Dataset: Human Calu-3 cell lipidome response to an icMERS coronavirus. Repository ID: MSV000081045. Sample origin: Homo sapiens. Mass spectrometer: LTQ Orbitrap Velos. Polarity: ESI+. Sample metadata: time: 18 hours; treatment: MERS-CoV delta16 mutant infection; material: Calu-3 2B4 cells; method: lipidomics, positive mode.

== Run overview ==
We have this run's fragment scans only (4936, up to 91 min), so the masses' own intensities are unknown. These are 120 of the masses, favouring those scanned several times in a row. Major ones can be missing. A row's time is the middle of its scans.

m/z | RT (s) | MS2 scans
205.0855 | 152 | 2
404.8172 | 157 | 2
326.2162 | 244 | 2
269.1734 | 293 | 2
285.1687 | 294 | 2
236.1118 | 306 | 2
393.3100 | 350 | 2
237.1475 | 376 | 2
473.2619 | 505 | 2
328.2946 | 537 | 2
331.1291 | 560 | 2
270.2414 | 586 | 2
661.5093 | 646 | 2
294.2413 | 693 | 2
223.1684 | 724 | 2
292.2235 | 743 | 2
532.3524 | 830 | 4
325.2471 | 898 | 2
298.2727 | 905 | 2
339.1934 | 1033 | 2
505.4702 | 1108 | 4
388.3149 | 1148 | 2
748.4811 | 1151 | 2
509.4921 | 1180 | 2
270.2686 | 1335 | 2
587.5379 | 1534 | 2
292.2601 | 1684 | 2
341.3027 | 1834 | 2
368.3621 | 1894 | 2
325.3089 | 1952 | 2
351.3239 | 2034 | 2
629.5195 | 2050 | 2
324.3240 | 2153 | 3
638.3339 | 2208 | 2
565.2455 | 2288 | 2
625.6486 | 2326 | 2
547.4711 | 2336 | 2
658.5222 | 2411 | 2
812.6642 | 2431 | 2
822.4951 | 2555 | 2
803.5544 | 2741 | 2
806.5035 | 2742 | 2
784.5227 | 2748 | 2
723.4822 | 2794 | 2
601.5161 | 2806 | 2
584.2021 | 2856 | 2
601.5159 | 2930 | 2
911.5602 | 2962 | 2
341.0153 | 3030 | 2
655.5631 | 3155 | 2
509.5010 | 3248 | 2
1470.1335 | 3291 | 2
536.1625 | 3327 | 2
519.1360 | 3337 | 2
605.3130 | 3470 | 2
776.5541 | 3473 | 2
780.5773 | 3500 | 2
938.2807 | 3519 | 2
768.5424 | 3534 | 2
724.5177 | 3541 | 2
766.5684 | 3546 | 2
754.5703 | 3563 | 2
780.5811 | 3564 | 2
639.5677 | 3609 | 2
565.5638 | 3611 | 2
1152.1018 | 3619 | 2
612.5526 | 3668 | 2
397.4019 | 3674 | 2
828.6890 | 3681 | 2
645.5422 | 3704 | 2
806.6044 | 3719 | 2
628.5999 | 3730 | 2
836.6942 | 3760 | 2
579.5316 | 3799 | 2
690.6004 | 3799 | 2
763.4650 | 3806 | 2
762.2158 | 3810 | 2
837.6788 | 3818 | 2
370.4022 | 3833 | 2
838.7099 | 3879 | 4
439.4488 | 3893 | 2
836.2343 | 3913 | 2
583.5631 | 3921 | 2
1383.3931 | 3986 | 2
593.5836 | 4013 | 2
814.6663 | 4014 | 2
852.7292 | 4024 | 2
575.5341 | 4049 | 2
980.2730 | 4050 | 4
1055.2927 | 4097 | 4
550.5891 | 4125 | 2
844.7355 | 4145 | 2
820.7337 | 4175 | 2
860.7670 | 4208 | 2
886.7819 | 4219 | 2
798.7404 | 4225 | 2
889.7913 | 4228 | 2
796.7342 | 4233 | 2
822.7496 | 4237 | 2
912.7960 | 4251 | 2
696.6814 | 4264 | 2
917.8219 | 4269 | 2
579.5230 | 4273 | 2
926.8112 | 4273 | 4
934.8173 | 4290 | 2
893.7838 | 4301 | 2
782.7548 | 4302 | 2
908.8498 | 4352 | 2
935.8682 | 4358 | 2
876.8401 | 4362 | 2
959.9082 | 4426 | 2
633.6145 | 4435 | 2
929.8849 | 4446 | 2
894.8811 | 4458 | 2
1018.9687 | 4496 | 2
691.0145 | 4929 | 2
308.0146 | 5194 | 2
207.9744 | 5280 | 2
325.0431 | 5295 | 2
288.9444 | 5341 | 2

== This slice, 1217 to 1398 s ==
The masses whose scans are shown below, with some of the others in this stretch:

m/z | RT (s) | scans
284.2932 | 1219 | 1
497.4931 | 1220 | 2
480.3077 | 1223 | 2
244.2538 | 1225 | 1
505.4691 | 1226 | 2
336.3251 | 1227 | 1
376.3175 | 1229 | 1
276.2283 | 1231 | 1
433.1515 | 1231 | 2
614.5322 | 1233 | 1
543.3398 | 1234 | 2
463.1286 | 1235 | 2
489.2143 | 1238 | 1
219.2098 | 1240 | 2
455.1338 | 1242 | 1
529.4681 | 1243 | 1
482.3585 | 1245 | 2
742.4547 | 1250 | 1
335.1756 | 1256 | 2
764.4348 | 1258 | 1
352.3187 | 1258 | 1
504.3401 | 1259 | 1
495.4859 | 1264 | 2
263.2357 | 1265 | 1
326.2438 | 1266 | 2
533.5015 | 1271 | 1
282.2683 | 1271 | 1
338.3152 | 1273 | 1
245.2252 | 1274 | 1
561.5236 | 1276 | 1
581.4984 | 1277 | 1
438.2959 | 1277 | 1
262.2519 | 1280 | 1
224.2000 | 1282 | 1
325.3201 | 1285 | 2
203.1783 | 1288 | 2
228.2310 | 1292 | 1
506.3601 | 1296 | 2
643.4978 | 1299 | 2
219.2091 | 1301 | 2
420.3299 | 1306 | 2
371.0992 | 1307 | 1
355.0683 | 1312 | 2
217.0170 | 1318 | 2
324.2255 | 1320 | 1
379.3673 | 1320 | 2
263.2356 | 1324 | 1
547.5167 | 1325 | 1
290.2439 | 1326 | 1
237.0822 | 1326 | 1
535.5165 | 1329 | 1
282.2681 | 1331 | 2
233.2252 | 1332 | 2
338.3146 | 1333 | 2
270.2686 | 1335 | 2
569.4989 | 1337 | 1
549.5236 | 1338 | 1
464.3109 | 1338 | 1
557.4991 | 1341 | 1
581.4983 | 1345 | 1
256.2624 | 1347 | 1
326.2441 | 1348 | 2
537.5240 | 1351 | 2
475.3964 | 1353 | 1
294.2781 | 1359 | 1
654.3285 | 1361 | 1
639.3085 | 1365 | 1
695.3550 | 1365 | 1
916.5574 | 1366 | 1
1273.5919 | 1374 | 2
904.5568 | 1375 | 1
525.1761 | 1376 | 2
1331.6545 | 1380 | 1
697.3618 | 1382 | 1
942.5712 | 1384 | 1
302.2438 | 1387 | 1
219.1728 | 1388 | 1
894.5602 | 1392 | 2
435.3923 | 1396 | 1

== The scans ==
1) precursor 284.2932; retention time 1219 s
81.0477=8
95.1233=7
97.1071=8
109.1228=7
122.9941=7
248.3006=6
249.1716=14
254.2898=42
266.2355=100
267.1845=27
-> Ion formula probably C18H38NO+. Some main peaks are unassigned, so the spectrum may be mixed.

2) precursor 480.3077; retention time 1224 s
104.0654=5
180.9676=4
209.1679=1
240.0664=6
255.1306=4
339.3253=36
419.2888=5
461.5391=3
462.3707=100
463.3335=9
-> Ion formula probably C23H47NO7P+. A better scan would help confirm this. Some main peaks are unassigned, so the spectrum may be mixed.

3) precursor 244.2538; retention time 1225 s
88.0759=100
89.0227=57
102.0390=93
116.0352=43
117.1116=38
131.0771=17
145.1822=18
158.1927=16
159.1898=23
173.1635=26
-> No annotation.

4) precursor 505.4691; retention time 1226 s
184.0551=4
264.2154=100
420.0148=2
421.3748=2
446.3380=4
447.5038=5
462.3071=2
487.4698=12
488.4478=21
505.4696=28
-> Ion formula probably C30H62N2NaO2+. This ion alone may not settle the call.

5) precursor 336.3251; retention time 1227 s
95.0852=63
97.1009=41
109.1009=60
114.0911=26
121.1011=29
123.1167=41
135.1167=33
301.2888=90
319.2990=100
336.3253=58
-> Tentatively the lipid FA 22:2 amide (C22H41NO, [M+H]+).
Annotated peaks: 95.0852 C7H11+; 97.1009 C7H13+; 109.1009 C8H13+; 114.0911 C6H12NO+; 121.1011 C9H13+; 123.1167 C9H15+; 135.1167 C10H15+; 301.2888 C22H37+ (H2O + NH3 lost); 319.2990 C22H39O+ (NH3 lost); 336.3253 precursor

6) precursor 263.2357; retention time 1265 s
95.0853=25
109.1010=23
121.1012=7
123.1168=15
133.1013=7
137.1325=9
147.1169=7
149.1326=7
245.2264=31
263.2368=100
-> Composition C18H31O+; not identified further. Class: Fatty Acyls.
Annotated peaks: 95.0853 C7H11+ (C11H20O lost); 109.1010 C8H13+ (C10H18O lost); 121.1012 C9H13+ (C9H18O lost); 123.1168 C9H15+ (C9H16O lost); 133.1013 C10H13+ (C8H18O lost); 137.1325 C10H17+ (C8H14O lost); 147.1169 C11H15+ (C7H16O lost); 149.1326 C11H17+ (C7H14O lost); 245.2264 C18H29+ (H2O lost); 263.2368 precursor

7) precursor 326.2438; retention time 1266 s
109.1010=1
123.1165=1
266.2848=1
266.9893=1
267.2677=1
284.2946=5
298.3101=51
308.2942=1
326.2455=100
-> Ion formula probably C20H33NNaO+. This ion alone may not settle the call.

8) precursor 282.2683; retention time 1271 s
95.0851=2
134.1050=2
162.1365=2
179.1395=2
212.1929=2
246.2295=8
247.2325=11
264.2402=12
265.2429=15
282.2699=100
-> Precursor loses NH3 to 265.2429, H2O + NH3 to 247.2325.

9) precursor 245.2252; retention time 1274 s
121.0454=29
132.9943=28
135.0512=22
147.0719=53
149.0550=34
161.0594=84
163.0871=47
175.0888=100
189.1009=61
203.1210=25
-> Ion formula probably C18H29+. This ion alone may not settle the call. Some main peaks are unassigned, so the spectrum may be mixed.

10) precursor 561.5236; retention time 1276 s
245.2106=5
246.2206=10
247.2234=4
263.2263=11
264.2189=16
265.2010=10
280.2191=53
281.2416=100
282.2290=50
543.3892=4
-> Ion formula probably C36H67N2O2+. The selected precursor is its M+2 isotope peak.

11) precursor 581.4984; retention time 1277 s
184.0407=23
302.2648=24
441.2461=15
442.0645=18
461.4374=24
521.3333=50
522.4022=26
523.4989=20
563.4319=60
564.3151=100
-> Ion formula probably C36H66N2NaO2+. This ion alone may not settle the call.

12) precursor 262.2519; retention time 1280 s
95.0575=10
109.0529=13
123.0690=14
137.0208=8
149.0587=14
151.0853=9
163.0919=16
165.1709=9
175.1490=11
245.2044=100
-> Ion formula probably C18H32N+. This ion alone may not settle the call. Some main peaks are unassigned, so the spectrum may be mixed.

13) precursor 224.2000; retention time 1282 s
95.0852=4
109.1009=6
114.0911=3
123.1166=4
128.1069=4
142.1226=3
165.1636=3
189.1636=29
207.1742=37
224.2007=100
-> Tentatively the lipid FA 14:2 amide (C14H25NO, [M+H]+).
Annotated peaks: 95.0852 C7H11+ (C7H15NO lost); 109.1009 C8H13+ (C6H13NO lost); 114.0911 C6H12NO+ (C8H14 lost); 123.1166 C9H15+ (C5H11NO lost); 128.1069 C7H14NO+ (C7H12 lost); 142.1226 C8H16NO+ (C6H10 lost); 165.1636 C12H21+ (C2H5NO lost); 189.1636 C14H21+ (H2O + NH3 lost); 207.1742 C14H23O+ (NH3 lost); 224.2007 precursor

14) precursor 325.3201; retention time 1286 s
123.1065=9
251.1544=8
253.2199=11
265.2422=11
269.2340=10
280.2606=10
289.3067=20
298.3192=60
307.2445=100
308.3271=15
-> Ion formula probably C20H41N2O+. A better scan would help confirm this. Some main peaks are unassigned, so the spectrum may be mixed.

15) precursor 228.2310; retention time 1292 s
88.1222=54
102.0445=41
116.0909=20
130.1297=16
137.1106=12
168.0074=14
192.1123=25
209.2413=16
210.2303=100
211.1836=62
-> Ion formula probably C14H30NO+. Some main peaks are unassigned, so the spectrum may be mixed.

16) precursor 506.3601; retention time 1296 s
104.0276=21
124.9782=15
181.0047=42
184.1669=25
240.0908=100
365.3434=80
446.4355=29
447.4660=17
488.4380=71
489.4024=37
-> Composition C26H53NO6P+; not identified further. A better scan would help confirm this.

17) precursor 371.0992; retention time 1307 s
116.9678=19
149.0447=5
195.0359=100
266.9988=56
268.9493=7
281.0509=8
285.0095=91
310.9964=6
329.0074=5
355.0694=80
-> Reads as siloxane background ion.

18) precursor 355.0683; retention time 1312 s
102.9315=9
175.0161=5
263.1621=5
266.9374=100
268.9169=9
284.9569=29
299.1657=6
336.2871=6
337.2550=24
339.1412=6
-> Reads as inorganic or metal-containing ion.

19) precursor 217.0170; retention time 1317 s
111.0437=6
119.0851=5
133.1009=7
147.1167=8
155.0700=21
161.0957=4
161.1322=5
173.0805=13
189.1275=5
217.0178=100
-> Unknown.

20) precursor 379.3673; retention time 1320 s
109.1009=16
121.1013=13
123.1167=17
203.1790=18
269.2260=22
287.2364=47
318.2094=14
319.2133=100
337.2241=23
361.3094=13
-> Fragments with one fitting formula: 123.1167 C9H15+, 121.1013 C9H13+, 109.1009 C8H13+.

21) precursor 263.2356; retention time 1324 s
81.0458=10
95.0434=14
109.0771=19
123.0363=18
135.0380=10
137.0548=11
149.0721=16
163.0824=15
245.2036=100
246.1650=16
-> Composition C18H31O+; not identified further. A better scan would help confirm this. Some main peaks are unassigned, so the spectrum may be mixed.

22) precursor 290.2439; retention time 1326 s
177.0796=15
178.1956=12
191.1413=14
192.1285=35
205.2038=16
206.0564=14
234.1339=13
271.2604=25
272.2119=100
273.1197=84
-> Ion formula probably C17H33NNaO+. This ion alone may not settle the call. Some main peaks are unassigned, so the spectrum may be mixed.

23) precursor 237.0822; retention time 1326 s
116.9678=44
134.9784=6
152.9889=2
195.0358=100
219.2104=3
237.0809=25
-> Reads as inorganic or metal-containing ion.

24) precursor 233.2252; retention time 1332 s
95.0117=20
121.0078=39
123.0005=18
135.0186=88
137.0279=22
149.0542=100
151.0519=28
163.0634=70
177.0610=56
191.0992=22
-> Composition C17H29+; not identified further. A better scan would help confirm this. Some main peaks are unassigned, so the spectrum may be mixed.

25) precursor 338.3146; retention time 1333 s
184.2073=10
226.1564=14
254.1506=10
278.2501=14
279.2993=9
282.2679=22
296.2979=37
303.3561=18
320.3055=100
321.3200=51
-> Precursor loses H2O to 320.3055.

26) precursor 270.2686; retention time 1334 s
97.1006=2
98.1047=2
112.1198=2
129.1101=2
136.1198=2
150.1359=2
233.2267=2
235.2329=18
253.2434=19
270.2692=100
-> Precursor loses NH3 to 253.2434, H2O + NH3 to 235.2329.

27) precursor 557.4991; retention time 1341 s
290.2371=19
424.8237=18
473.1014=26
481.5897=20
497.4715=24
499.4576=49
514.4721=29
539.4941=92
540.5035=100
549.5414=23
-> Ion formula probably C34H66N2NaO2+. This ion alone may not settle the call.

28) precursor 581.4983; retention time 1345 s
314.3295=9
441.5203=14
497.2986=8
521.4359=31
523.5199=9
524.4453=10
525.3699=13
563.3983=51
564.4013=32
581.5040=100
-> Ion formula probably C36H66N2NaO2+. This ion alone may not settle the call.

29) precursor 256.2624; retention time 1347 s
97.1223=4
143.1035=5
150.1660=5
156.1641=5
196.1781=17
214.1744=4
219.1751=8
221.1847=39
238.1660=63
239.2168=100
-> Ion formula probably C16H34NO+. Some main peaks are unassigned, so the spectrum may be mixed.

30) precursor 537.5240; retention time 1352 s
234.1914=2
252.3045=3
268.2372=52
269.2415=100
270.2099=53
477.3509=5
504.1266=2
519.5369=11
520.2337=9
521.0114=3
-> Ion formula probably C34H67N2O2+. The selected precursor is its M+2 isotope peak.

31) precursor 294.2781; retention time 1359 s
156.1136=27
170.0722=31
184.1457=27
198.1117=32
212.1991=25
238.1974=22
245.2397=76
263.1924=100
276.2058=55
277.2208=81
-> Composition C19H36NO+; not identified further. A better scan would help confirm this. Some main peaks are unassigned, so the spectrum may be mixed.

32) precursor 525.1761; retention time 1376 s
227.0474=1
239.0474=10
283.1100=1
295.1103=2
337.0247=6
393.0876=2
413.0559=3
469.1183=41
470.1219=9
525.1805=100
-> Ion formula probably C25H35O8P2+. A better scan would help confirm this.
Candidates for C25H34O8P2 [M+H]+, with the chance of each: CC(C)(C)c1ccc(OP2(=O)OCC3(CO2)COP(=O)(Oc2ccc(C(C)(C)C)cc2)OC3)cc1 (in silico) 8%; CC(C)(C)c1ccccc1OP1(=O)OCC2(CO1)COP(=O)(Oc1ccccc1C(C)(C)C)OC2 (in silico) 3%; other 89%
Annotated peaks: 239.0474 C11H12O4P+; 337.0247 C11H15O8P2+ (C14H20 lost); 413.0559 C17H19O8P2+ (C8H16 lost); 469.1183 C21H27O8P2+ (C4H8 lost); 525.1805 precursor

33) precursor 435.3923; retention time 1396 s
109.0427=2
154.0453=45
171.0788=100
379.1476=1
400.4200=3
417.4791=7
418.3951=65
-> Composition C27H51N2O2+; not identified further. A better scan would help confirm this.

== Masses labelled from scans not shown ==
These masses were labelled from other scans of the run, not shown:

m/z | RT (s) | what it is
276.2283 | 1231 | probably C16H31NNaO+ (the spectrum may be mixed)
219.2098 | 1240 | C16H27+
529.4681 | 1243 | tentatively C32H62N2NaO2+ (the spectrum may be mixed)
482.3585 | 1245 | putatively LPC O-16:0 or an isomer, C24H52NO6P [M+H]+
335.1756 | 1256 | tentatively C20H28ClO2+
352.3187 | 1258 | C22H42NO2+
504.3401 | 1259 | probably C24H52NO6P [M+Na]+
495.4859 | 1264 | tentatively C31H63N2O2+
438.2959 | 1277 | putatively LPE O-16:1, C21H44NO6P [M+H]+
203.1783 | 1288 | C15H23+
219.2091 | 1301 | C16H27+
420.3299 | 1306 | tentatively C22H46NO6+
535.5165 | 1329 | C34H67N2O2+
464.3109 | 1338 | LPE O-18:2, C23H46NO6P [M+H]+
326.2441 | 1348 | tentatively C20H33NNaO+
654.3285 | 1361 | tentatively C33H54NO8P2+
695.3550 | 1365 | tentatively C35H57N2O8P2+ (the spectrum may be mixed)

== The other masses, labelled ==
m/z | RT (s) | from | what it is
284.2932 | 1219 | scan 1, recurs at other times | tentatively C18H38NO+ (the spectrum may be mixed) (perhaps background, or a peak's tail)
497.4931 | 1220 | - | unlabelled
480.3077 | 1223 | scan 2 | tentatively C23H47NO7P+ (the spectrum may be mixed)
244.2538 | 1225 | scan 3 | unlabelled
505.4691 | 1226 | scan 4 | tentatively C30H62N2NaO2+
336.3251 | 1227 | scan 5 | tentatively FA 22:2 amide, C22H41NO [M+H]+, usually a lab contaminant
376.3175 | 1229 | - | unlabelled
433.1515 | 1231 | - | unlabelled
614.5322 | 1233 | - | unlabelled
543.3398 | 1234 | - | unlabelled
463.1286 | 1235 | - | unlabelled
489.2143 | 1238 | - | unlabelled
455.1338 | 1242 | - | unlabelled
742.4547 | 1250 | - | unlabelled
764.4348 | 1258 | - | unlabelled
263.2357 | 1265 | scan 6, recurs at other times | C18H31O+ (perhaps background, or a peak's tail)
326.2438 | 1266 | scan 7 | tentatively C20H33NNaO+
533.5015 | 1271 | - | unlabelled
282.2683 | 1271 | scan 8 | unlabelled
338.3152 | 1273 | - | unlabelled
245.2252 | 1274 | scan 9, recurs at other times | tentatively C18H29+ (the spectrum may be mixed) (perhaps background, or a peak's tail)
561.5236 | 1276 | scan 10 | perhaps an isotope peak of C36H67N2O2+
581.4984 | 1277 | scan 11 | tentatively C36H66N2NaO2+
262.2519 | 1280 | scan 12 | tentatively C18H32N+ (the spectrum may be mixed)
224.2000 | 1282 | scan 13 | tentatively FA 14:2 amide, C14H25NO [M+H]+
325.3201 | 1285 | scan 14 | tentatively C20H41N2O+ (the spectrum may be mixed)
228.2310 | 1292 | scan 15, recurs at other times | tentatively C14H30NO+ (the spectrum may be mixed) (perhaps background, or a peak's tail)
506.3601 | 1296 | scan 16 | probably C26H53NO6P+
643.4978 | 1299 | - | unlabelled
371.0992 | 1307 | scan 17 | probably a siloxane background ion
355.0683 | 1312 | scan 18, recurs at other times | probably an inorganic or metal-containing ion (perhaps background, or a peak's tail)
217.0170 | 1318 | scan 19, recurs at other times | unlabelled (perhaps background, or a peak's tail)
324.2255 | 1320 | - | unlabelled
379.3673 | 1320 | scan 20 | unlabelled
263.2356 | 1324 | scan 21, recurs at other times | probably C18H31O+ (the spectrum may be mixed) (perhaps background, or a peak's tail)
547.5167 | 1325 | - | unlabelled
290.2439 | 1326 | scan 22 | tentatively C17H33NNaO+ (the spectrum may be mixed)
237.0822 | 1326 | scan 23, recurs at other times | probably an inorganic or metal-containing ion (perhaps background, or a peak's tail)
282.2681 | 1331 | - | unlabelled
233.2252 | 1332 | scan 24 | probably C17H29+ (the spectrum may be mixed)
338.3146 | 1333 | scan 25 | unlabelled
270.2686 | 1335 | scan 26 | unlabelled
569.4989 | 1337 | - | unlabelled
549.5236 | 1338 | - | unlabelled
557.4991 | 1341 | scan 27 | tentatively C34H66N2NaO2+
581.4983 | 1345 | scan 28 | tentatively C36H66N2NaO2+
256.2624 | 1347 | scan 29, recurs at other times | tentatively C16H34NO+ (the spectrum may be mixed) (perhaps background, or a peak's tail)
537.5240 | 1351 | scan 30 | perhaps an isotope peak of C34H67N2O2+
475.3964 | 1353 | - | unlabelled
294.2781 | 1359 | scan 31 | probably C19H36NO+ (the spectrum may be mixed)
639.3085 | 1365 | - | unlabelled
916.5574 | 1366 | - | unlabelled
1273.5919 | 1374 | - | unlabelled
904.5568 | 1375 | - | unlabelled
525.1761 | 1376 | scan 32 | tentatively C25H35O8P2+
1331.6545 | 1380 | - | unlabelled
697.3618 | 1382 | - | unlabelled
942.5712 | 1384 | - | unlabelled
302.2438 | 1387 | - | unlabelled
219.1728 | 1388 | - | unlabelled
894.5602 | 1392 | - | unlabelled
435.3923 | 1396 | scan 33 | probably C27H51N2O2+